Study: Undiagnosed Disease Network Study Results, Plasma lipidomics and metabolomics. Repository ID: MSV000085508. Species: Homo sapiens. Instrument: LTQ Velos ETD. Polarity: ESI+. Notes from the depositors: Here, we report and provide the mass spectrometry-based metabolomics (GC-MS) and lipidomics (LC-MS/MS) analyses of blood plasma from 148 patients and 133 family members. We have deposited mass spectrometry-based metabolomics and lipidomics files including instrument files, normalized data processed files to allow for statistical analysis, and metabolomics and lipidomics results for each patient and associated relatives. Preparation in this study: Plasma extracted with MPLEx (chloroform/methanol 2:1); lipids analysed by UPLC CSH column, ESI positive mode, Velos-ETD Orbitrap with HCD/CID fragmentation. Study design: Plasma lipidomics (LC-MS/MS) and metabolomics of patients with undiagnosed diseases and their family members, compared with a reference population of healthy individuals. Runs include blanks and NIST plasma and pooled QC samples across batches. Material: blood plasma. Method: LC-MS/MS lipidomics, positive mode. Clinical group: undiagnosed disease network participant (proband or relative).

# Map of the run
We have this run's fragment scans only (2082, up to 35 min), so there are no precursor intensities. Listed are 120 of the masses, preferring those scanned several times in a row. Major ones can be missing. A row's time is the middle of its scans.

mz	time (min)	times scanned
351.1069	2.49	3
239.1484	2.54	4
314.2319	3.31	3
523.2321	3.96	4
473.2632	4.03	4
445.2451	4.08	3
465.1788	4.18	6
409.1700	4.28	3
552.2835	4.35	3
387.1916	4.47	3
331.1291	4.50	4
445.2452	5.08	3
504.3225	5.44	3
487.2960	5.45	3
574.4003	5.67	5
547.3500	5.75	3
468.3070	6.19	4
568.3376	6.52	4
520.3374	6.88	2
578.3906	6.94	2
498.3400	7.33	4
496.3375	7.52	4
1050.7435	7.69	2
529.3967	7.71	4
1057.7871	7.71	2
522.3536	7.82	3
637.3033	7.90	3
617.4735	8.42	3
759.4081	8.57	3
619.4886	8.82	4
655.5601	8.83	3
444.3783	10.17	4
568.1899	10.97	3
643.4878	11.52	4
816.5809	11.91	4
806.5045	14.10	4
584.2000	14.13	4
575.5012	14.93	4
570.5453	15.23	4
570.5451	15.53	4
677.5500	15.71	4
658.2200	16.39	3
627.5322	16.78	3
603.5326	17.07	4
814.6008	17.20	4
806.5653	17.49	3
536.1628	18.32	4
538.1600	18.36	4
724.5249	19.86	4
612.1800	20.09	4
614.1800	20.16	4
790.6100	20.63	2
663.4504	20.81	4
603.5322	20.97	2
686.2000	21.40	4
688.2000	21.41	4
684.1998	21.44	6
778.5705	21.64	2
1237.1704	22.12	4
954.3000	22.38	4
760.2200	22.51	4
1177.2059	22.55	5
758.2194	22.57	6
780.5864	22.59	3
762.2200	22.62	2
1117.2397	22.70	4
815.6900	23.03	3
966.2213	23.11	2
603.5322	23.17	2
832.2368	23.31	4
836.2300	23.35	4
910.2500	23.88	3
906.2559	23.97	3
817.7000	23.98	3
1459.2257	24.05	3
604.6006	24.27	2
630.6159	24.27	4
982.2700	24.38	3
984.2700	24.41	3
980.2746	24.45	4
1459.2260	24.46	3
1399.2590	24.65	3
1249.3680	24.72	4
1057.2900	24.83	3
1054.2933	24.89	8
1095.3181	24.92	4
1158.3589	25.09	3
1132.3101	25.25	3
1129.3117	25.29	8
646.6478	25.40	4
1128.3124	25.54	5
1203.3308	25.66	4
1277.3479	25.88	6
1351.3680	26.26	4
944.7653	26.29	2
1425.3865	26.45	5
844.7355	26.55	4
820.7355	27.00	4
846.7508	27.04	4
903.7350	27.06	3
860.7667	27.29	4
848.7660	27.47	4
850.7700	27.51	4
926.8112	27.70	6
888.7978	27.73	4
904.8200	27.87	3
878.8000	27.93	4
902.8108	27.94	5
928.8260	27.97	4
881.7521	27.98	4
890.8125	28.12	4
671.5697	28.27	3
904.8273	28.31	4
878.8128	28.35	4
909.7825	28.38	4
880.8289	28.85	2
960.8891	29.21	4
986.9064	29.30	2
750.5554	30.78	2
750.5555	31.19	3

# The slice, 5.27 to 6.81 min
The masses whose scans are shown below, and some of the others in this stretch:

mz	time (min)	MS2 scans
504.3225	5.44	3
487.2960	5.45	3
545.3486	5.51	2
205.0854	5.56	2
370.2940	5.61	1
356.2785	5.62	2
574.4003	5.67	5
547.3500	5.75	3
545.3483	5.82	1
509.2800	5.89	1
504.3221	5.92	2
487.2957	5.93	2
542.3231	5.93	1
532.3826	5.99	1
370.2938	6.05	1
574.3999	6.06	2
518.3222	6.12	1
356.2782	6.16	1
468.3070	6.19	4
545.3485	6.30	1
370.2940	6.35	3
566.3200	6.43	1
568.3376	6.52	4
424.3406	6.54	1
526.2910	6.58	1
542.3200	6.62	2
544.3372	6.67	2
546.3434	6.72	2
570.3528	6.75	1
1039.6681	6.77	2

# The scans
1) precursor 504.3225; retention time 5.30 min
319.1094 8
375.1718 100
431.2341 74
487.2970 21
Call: Ion formula probably C29H47NO4P+. Confidence 0.59.
Assigned peaks:
- 487.2970: C29H44O4P+ (NH3 lost)
- 431.2341: C25H36O4P+ (C4H11N lost)
- 375.1718: C21H28O4P+
- 319.1094: C17H20O4P+
Structure candidates for C29H43O4P [M+NH4]+, most likely first:
- CC(C)(C)c1cc2c(c(C(C)(C)C)c1)OP(=O)(O)Oc1c(cc(C(C)(C)C)cc1C(C)(C)C)C2, p=0.47
- none of these, p=0.53

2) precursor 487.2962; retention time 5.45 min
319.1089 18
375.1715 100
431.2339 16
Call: Tentatively CC(C)(C)c1cc2c(c(C(C)(C)C)c1)OP(=O)(O)Oc1c(cc(C(C)(C)C)cc1C(C)(C)C)C2 (C29H43O4P, [M+H]+). Confidence 0.53.
Assigned peaks:
- 431.2339: C25H36O4P+ (C4H8 lost)
- 375.1715: C21H28O4P+
- 319.1089: C17H20O4P+
Structure candidates for C29H43O4P [M+H]+, most likely first:
- CC(C)(C)c1cc2c(c(C(C)(C)C)c1)OP(=O)(O)Oc1c(cc(C(C)(C)C)cc1C(C)(C)C)C2, p=0.53
- CC(C)(C)c1ccc2c(C(C)(C)C)c1Cc1c(C(C)(C)C)ccc(c1C(C)(C)C)OP(=O)(O)O2, p=0.04
- COP1(=O)Oc2c(cc(C(C)(C)C)cc2C(C)(C)C)-c2cc(C(C)(C)C)cc(C(C)(C)C)c2O1, p=0.04
- CC(C)(C)c1cc2c(c(C(C)(C)C)c1)Cc1c(cc(C(C)(C)C)cc1C(C)(C)C)OP(=O)(O)O2, p=0.04
- none of these, p=0.35

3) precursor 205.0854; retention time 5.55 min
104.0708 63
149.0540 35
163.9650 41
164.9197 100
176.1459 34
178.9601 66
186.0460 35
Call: Ion formula probably C12H13O3+. This scan alone may not settle the call.

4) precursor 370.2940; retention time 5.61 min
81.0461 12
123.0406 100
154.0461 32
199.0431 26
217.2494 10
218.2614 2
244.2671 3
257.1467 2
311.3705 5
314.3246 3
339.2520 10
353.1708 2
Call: The ion is C21H40NO4+. This scan alone may not settle the call. Much of the strong signal is not assigned to this ion.

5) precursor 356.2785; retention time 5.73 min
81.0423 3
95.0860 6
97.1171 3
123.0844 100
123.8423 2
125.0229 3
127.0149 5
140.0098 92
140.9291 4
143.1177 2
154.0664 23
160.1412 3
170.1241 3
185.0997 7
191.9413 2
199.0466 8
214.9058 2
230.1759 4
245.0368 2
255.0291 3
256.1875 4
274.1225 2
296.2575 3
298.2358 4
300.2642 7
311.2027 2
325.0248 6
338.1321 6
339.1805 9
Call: Ion formula probably C20H38NO4+. This scan alone may not settle the call.

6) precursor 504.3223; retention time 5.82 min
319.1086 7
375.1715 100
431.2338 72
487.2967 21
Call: Ion formula probably C29H47NO4P+. Confidence 0.59.
Assigned peaks:
- 487.2967: C29H44O4P+ (NH3 lost)
- 431.2338: C25H36O4P+ (C4H11N lost)
- 375.1715: C21H28O4P+
- 319.1086: C17H20O4P+
Structure candidates for C29H43O4P [M+NH4]+, most likely first:
- CC(C)(C)c1cc2c(c(C(C)(C)C)c1)OP(=O)(O)Oc1c(cc(C(C)(C)C)cc1C(C)(C)C)C2, p=0.47
- none of these, p=0.53

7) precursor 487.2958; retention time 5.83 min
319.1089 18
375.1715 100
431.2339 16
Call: Tentatively CC(C)(C)c1cc2c(c(C(C)(C)C)c1)OP(=O)(O)Oc1c(cc(C(C)(C)C)cc1C(C)(C)C)C2 (C29H43O4P, [M+H]+). Confidence 0.54.
Assigned peaks:
- 431.2339: C25H36O4P+ (C4H8 lost)
- 375.1715: C21H28O4P+
- 319.1089: C17H20O4P+
Structure candidates for C29H43O4P [M+H]+, most likely first:
- CC(C)(C)c1cc2c(c(C(C)(C)C)c1)OP(=O)(O)Oc1c(cc(C(C)(C)C)cc1C(C)(C)C)C2, p=0.54
- CC(C)(C)c1ccc2c(C(C)(C)C)c1Cc1c(C(C)(C)C)ccc(c1C(C)(C)C)OP(=O)(O)O2, p=0.04
- COP1(=O)Oc2c(cc(C(C)(C)C)cc2C(C)(C)C)-c2cc(C(C)(C)C)cc(C(C)(C)C)c2O1, p=0.04
- CC(C)(C)c1cc2c(c(C(C)(C)C)c1)Cc1c(cc(C(C)(C)C)cc1C(C)(C)C)OP(=O)(O)O2, p=0.04
- none of these, p=0.34

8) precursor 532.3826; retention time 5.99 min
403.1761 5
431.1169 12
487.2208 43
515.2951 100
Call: The ion is C28H54NO8+. This scan alone may not settle the call. Much of the strong signal is not assigned to this ion.

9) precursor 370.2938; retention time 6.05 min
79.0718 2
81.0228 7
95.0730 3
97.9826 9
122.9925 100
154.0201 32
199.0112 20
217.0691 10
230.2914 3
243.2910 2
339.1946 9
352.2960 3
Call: Ion formula probably C21H40NO4+. This scan alone may not settle the call. Much of the strong signal is not assigned to this ion.

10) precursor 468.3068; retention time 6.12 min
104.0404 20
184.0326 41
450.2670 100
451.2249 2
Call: The ion is C22H47NO7P+. This scan alone may not settle the call. Much of the strong signal is not assigned to this ion.

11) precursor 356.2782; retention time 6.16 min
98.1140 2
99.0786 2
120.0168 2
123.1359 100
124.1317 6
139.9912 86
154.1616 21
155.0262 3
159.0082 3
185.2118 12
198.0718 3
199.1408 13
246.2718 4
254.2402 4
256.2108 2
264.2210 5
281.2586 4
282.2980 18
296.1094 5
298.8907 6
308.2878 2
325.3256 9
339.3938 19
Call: The ion is C20H38NO4+. This scan alone may not settle the call. Much of the strong signal is not assigned to this ion.

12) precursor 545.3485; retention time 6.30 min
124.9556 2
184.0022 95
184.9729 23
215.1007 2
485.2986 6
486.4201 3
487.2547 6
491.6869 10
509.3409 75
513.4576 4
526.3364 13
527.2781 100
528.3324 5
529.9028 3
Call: Ion formula probably C31H50N2O4P+. Another ion of the same compound would help confirm this.

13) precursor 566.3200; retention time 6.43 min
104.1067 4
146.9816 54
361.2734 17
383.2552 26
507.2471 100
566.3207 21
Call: Probably LPC 20:4, C28H50NO7P, as [M+Na]+. Confidence 0.85.
Assigned peaks:
- 566.3207: C28H50NNaO7P+ precursor
- 507.2471: C25H41NaO7P+ (C3H9N lost)
- 361.2734: C23H37O3+
- 146.9816: C2H5NaO4P+

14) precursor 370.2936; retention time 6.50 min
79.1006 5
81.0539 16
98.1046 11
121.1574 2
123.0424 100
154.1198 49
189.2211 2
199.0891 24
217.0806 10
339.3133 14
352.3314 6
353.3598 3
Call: Ion formula probably C21H40NO4+. This scan alone may not settle the call. Much of the strong signal is not assigned to this ion.

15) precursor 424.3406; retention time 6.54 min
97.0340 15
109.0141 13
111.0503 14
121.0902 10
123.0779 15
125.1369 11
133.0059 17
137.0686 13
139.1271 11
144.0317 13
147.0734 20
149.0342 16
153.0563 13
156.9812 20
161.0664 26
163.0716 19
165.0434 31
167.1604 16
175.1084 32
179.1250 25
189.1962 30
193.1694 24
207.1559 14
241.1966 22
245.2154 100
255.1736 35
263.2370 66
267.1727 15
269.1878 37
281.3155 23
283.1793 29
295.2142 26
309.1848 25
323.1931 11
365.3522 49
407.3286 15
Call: Ion formula probably C25H46NO4+. This scan alone may not settle the call.

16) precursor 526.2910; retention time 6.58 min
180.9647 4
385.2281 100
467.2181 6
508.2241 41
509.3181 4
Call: Ion formula probably C27H45NO7P+. This scan alone may not settle the call. Confidence 0.79.
Assigned peaks:
- 467.2181: C24H36O7P+ (C3H9N lost)

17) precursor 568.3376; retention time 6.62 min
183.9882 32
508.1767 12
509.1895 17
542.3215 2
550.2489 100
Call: The ion is C30H51NO7P+. This scan alone may not settle the call. Much of the strong signal is not assigned to this ion.

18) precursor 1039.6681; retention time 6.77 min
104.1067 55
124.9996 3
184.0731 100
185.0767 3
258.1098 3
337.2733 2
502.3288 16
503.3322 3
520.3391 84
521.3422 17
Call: Ion formula probably C52H101N2O14P2+. Confidence 0.84.
Assigned peaks:
- 184.0731: C5H15NO4P+
- 104.1067: C5H14NO+

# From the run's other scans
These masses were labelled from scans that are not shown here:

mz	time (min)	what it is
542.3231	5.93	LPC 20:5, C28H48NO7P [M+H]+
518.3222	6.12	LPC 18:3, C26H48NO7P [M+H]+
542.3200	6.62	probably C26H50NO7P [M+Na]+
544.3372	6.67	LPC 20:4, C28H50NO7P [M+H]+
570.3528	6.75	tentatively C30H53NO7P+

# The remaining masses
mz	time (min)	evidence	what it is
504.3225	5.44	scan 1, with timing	probably [M+NH4]+ of the molecule that gives 487.2960 (C29H43O4P), usually a lab contaminant
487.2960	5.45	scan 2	tentatively CC(C)(C)c1cc2c(c(C(C)(C)C)c1)OP(=O)(O)Oc1c(cc(C(C)(C)C)cc1C(C)(C)C)C2, C29H43O4P [M+H]+, usually a lab contaminant
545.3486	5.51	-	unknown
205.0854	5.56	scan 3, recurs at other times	tentatively C12H13O3+ (perhaps background, or a peak's tail)
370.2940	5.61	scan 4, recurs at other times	probably C21H40NO4+ (the spectrum may be mixed) (perhaps background, or a peak's tail)
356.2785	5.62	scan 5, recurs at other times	tentatively C20H38NO4+ (perhaps background, or a peak's tail)
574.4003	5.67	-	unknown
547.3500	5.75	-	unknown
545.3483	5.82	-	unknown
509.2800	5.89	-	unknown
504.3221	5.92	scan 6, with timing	probably [M+NH4]+ of the molecule that gives 487.2957 (C29H43O4P), usually a lab contaminant
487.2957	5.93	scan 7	tentatively CC(C)(C)c1cc2c(c(C(C)(C)C)c1)OP(=O)(O)Oc1c(cc(C(C)(C)C)cc1C(C)(C)C)C2, C29H43O4P [M+H]+, usually a lab contaminant
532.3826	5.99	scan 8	probably C28H54NO8+ (the spectrum may be mixed)
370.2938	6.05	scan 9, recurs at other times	tentatively C21H40NO4+ (the spectrum may be mixed) (perhaps background, or a peak's tail)
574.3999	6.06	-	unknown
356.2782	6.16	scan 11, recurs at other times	probably C20H38NO4+ (the spectrum may be mixed) (perhaps background, or a peak's tail)
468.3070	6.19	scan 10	probably C22H47NO7P+ (the spectrum may be mixed)
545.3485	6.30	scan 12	tentatively C31H50N2O4P+
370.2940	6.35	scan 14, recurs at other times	tentatively C21H40NO4+ (the spectrum may be mixed) (perhaps background, or a peak's tail)
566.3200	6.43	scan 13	likely LPC 20:4, C28H50NO7P [M+Na]+
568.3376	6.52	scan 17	probably C30H51NO7P+ (the spectrum may be mixed)
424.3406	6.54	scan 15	tentatively C25H46NO4+
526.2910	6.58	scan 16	tentatively C27H45NO7P+
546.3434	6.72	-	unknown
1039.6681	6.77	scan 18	tentatively C52H101N2O14P2+

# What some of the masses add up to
- At 5.45 min, 2 masses probably come from one molecule, tentatively CC(C)(C)c1cc2c(c(C(C)(C)C)c1)OP(=O)(O)Oc1c(cc(C(C)(C)C)cc1C(C)(C)C)C2 (C29H43O4P), usually a lab contaminant: 487.2960 [M+H]+ and 504.3225 [M+NH4]+.
- At 5.93 min, 2 masses probably come from one molecule, tentatively CC(C)(C)c1cc2c(c(C(C)(C)C)c1)OP(=O)(O)Oc1c(cc(C(C)(C)C)cc1C(C)(C)C)C2 (C29H43O4P), usually a lab contaminant: 487.2957 [M+H]+ and 504.3221 [M+NH4]+.